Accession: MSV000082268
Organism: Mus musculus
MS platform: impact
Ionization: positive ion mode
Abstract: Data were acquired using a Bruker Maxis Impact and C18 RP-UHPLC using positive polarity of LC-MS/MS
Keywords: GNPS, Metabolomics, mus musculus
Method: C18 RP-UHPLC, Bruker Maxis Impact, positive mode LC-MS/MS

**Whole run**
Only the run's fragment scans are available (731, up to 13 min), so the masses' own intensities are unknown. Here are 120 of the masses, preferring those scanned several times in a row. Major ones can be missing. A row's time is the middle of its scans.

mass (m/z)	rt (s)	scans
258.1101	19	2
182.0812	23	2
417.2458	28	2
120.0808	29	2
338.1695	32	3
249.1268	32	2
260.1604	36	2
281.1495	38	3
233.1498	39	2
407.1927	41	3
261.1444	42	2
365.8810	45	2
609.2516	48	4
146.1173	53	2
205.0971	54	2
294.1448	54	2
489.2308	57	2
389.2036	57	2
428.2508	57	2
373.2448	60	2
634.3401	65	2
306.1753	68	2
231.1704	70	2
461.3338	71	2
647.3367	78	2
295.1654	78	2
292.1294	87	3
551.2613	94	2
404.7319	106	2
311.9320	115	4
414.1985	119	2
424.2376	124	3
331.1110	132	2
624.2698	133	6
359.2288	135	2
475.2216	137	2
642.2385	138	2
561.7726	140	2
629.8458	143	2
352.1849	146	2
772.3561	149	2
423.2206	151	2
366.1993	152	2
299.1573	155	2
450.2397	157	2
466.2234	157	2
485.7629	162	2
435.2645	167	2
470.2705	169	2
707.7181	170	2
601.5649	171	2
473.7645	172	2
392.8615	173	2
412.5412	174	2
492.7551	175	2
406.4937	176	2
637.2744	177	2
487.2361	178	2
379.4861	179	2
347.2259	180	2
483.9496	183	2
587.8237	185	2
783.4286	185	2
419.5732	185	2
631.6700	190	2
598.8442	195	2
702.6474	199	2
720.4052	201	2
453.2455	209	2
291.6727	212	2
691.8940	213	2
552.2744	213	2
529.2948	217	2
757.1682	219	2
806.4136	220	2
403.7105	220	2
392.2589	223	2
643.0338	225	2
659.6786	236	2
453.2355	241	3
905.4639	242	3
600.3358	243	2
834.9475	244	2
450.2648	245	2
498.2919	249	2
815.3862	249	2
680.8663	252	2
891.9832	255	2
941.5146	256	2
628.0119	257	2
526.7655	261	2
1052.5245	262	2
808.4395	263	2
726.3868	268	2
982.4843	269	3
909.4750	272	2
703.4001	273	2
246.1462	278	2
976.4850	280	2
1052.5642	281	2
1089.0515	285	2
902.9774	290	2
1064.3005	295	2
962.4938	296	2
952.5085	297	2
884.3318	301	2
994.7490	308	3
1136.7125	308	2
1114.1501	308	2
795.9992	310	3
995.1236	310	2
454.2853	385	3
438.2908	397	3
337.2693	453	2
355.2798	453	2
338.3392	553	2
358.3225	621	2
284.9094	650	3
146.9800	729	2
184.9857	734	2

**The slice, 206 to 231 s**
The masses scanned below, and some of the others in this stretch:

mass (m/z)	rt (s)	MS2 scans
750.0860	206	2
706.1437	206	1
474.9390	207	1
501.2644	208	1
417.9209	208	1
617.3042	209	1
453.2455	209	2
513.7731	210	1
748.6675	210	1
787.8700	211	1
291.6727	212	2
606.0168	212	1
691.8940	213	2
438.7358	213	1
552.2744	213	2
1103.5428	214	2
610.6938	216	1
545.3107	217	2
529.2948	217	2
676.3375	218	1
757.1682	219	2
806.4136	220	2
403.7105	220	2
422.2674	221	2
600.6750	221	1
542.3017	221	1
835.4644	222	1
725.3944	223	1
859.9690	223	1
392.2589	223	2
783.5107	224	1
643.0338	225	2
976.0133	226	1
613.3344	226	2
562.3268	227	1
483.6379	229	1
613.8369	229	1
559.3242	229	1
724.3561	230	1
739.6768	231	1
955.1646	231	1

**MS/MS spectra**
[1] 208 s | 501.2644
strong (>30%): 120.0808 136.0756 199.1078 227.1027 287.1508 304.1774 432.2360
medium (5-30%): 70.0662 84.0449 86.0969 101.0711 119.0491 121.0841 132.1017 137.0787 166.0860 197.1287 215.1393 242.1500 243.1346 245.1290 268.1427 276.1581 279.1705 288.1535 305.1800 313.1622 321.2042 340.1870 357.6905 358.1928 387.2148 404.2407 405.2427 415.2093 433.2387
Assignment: Fragments with one fitting formula: 136.0756 C8H10NO+, 132.1017 C6H14NO2+, 101.0711 C4H9N2O+. Often a marker: 136.0756 (tyrosine immonium); isomers are possible. Formula: undetermined. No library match.

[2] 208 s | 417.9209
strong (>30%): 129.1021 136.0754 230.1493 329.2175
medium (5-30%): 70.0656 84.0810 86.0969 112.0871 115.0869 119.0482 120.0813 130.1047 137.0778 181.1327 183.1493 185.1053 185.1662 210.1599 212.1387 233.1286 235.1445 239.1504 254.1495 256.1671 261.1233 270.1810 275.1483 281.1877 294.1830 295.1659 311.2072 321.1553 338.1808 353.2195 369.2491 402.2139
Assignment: Fragments with one fitting formula: 136.0754 C8H10NO+, 115.0869 C5H11N2O+, 112.0871 C5H10N3+, 84.0810 C5H10N+. Often a marker: 136.0754 (tyrosine immonium); isomers are possible. Formula: undetermined. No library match.

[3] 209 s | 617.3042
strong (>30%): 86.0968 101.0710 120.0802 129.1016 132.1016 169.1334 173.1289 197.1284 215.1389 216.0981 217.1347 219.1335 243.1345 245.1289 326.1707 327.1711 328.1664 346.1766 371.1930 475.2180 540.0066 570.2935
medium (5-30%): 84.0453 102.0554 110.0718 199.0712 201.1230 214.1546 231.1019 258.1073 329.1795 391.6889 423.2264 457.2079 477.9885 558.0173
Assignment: Fragments with one fitting formula: 169.1334 C9H17N2O+, 132.1016 C6H14NO2+, 102.0554 C4H8NO2+, 101.0710 C4H9N2O+, 86.0968 C5H12N+. Often a marker: 86.0968 (leucine or isoleucine immonium); isomers are possible. Formula: undetermined. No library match.

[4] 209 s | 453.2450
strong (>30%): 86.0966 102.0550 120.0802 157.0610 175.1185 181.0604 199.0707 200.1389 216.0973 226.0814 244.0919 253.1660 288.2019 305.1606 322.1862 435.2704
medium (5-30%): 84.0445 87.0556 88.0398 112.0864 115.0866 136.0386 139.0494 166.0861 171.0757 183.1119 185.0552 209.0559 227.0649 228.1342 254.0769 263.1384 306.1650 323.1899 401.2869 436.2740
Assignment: Fragments with one fitting formula: 171.0757 C7H11N2O3+, 166.0861 C9H12NO2+, 157.0610 C6H9N2O3+, 115.0866 C5H11N2O+, 112.0864 C5H10N3+, 102.0550 C4H8NO2+, 87.0556 C3H7N2O+, 86.0966 C5H12N+, 84.0445 C4H6NO+. Often a marker: 86.0966 (leucine or isoleucine immonium), 84.0445 (glutamate or glutamine fragment); isomers are possible. Formula: undetermined. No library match.

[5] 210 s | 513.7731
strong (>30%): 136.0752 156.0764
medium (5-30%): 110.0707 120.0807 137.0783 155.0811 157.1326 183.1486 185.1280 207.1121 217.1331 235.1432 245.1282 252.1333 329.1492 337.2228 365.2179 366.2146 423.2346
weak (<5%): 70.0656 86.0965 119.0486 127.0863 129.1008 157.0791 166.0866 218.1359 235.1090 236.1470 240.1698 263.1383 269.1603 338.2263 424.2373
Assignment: Fragments with one fitting formula: 156.0764 C6H10N3O2+, 155.0811 C7H11N2O2+, 136.0752 C8H10NO+, 110.0707 C5H8N3+. Often a marker: 136.0752 (tyrosine immonium); isomers are possible. Formula: undetermined. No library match.

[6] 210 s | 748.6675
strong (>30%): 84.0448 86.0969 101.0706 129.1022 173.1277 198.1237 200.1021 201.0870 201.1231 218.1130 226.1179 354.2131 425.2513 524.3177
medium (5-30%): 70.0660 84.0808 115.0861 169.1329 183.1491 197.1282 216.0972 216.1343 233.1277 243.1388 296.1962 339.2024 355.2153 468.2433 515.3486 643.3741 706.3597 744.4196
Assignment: Fragments with one fitting formula: 169.1329 C9H17N2O+, 115.0861 C5H11N2O+, 101.0706 C4H9N2O+, 84.0808 C5H10N+, 84.0448 C4H6NO+. Often a marker: 84.0448 (glutamate or glutamine fragment); isomers are possible. Formula: undetermined. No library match.

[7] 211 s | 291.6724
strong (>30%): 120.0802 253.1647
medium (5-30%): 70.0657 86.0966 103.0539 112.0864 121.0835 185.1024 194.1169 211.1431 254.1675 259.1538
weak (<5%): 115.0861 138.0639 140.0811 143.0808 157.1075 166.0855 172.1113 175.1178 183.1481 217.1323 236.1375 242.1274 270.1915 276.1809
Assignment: Fragments with one fitting formula: 86.0966 C5H12N+. Formula: undetermined. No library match.

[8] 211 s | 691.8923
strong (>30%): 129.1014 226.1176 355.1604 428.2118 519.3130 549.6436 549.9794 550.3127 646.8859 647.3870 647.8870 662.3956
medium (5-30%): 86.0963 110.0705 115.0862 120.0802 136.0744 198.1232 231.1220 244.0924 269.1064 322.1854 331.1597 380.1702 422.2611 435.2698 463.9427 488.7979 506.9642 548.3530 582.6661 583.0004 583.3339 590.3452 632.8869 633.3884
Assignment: Fragments with one fitting formula: 115.0862 C5H11N2O+, 86.0963 C5H12N+. Often a marker: 86.0963 (leucine or isoleucine immonium); isomers are possible. Formula: undetermined. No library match.

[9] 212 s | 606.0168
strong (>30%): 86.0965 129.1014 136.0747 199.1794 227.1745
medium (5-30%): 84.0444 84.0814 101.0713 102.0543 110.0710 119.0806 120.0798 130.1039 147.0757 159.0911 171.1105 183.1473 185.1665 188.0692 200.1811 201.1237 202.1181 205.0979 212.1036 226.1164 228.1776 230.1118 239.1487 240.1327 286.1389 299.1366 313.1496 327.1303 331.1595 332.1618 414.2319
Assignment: Fragments with one fitting formula: 159.0911 C10H11N2+, 110.0710 C5H8N3+, 101.0713 C4H9N2O+, 86.0965 C5H12N+, 84.0444 C4H6NO+. Often a marker: 86.0965 (leucine or isoleucine immonium); isomers are possible. Formula: undetermined. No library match.

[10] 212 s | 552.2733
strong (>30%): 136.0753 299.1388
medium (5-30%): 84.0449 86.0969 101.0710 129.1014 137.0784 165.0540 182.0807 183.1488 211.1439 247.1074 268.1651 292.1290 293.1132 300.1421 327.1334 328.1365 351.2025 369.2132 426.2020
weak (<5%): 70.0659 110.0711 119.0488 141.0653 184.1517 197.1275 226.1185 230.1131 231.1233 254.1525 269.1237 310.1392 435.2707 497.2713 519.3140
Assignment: Fragments with one fitting formula: 136.0753 C8H10NO+, 101.0710 C4H9N2O+, 86.0969 C5H12N+. Often a marker: 136.0753 (tyrosine immonium); isomers are possible. Ranked ion formulas (unconfirmed): C27H42N3O7S+ 0.12. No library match.

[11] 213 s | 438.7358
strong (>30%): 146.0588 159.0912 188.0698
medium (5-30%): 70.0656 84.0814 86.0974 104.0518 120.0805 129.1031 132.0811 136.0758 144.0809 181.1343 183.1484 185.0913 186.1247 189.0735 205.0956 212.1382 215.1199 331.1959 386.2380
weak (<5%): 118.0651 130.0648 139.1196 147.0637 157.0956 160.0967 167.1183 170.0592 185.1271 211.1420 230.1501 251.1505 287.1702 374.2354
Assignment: Fragments with one fitting formula: 159.0912 C10H11N2+, 144.0809 C10H10N+, 136.0758 C8H10NO+, 132.0811 C9H10N+. Often a marker: 159.0912 (tryptophan immonium), 136.0758 (tyrosine immonium); isomers are possible. Formula: undetermined. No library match.

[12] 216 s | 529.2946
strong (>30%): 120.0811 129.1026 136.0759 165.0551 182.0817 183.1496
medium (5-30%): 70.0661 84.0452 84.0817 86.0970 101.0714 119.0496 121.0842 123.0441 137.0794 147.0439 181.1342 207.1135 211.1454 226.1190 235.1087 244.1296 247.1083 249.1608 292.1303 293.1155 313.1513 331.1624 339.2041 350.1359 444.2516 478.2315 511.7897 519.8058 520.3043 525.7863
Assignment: Tentative composition C26H45N2O7S+. The call may need more than this one scan. Estimated probability 0.68.
Peak formulas, by exact mass:
  84.0452 C4H6NO+
  86.0970 C5H12N+
  101.0714 C4H9N2O+
  119.0496 C8H7O+
  123.0441 C7H7O2+
  136.0759 C8H10NO+
  147.0439 C9H7O2+
  165.0551 C9H9O3+
  181.1342 C10H17N2O+
  182.0817 C9H12NO3+
  183.1496 C10H19N2O+
  207.1135 C11H15N2O2+
  226.1190 C12H18O4+•
  247.1083 C13H15N2O3+
  292.1303 C16H20O5+•
  293.1155 C11H21N2O5S+
  331.1624 C15H25NO7+•

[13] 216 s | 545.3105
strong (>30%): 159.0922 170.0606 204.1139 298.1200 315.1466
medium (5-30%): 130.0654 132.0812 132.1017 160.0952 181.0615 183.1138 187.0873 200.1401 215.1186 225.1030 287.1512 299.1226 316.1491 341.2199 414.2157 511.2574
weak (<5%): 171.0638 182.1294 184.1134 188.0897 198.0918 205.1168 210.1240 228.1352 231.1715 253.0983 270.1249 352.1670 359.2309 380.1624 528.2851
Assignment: C27H41N6O6+; most likely C27H40N6O6 as [M+H]+. No structure assigned. Estimated probability 0.89.
Candidates for C27H40N6O6 [M+H]+, with the chance of each:
  CC(C)CC(NC(=O)C(NC(=O)C(CCC(N)=O)NC(=O)C(N)Cc1c[nH]c2ccccc12)C(C)C)C(=O)O (in silico): 0.12
  CCC(C)C(NC(=O)C(NC(=O)C(CCC(N)=O)NC(=O)C(N)Cc1c[nH]c2ccccc12)C(C)C)C(=O)O (in silico): 0.07
  other: 0.81
Peak formulas, by exact mass:
  130.0654 C9H8N+
  132.0812 C9H10N+
  132.1017 C6H14NO2+
  159.0922 C10H11N2+
  170.0606 C11H8NO+
  181.0615 C8H9N2O3+
  182.1294 C9H16N3O+
  187.0873 C11H11N2O+
  215.1186 C13H15N2O+
  225.1030 C14H13N2O+
  287.1512 C17H21NO3+•
  298.1200 C18H18O4+•
  315.1466 C18H21NO4+•

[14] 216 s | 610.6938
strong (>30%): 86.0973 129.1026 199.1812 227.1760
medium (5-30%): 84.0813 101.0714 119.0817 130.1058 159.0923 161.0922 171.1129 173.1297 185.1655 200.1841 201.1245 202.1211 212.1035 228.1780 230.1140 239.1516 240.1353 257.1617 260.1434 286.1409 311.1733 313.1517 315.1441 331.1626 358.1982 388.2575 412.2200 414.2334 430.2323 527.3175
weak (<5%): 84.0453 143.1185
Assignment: Fragments with one fitting formula: 171.1129 C8H15N2O2+, 161.0922 C6H13N2O3+, 119.0817 C4H11N2O2+, 101.0714 C4H9N2O+. Formula: undetermined. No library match.

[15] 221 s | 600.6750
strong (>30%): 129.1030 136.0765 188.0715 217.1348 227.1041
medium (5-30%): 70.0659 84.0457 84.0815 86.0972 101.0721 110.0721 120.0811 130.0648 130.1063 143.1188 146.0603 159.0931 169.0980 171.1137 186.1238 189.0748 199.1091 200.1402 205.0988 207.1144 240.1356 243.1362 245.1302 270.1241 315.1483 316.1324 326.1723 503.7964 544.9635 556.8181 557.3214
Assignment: Fragments with one fitting formula: 130.0648 C9H8N+. Formula: undetermined. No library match.

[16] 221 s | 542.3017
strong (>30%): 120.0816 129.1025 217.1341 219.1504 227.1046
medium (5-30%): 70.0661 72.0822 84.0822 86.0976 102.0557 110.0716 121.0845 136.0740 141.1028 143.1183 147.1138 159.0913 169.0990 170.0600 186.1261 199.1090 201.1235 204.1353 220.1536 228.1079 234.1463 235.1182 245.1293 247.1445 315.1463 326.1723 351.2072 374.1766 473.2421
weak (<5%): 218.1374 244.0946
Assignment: Fragments with one fitting formula: 159.0913 C10H11N2+, 110.0716 C5H8N3+. Often a marker: 159.0913 (tryptophan immonium); isomers are possible. Formula: undetermined. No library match.

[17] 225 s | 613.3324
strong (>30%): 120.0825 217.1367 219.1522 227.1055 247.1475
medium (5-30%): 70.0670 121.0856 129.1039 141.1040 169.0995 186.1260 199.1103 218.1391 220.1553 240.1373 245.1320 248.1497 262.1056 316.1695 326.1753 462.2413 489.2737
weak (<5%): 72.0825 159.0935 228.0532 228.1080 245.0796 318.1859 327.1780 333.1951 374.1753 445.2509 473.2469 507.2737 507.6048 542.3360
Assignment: Tentative composition C29H46N6NaO7+. This ion alone may not settle the call.

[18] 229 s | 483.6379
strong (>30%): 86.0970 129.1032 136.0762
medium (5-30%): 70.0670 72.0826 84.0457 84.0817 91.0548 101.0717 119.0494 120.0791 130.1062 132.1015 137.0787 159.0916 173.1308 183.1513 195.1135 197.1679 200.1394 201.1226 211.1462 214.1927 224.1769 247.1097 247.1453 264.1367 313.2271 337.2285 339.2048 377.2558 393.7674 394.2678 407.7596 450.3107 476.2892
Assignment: Fragments with one fitting formula: 159.0916 C10H11N2+, 132.1015 C6H14NO2+. Formula: undetermined. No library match.

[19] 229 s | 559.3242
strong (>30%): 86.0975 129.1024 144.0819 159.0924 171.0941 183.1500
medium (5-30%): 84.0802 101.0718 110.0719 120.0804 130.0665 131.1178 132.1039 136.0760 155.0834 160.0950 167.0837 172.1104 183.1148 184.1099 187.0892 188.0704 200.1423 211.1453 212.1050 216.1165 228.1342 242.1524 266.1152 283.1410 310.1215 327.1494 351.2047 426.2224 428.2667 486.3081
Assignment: Tentative composition C28H43N6O6+. This ion alone may not settle the call. Estimated probability 0.65.
Peak formulas, by exact mass:
  84.0802 C5H10N+
  101.0718 C4H9N2O+
  110.0719 C5H8N3+
  131.1178 C6H15N2O+
  136.0760 C8H10NO+
  159.0924 C10H11N2+
  183.1500 C10H19N2O+
  188.0704 C11H10NO2+
  200.1423 C14H18N+
  228.1342 C10H18N3O3+
  242.1524 C14H18N4+•
  283.1410 C14H21NO5+•

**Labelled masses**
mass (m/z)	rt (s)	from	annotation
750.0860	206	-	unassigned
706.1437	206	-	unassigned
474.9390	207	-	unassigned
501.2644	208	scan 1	unassigned
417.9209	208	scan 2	unassigned
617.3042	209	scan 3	unassigned
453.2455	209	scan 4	unassigned
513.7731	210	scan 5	unassigned
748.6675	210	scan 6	unassigned
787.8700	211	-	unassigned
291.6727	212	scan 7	unassigned
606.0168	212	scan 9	unassigned
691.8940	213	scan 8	unassigned
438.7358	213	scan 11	unassigned
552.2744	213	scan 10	unassigned
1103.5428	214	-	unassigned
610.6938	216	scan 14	unassigned
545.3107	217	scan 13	probably C27H40N6O6 [M+H]+
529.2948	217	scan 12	tentatively C26H45N2O7S+
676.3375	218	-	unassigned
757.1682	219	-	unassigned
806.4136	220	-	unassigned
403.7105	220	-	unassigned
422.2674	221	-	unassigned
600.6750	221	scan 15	unassigned
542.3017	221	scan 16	unassigned
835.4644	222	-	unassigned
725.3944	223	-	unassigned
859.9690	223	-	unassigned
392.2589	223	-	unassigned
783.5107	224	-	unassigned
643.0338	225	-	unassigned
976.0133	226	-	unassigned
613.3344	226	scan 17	tentatively C29H46N6NaO7+
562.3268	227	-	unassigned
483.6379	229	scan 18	unassigned
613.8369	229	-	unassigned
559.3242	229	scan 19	tentatively C28H43N6O6+
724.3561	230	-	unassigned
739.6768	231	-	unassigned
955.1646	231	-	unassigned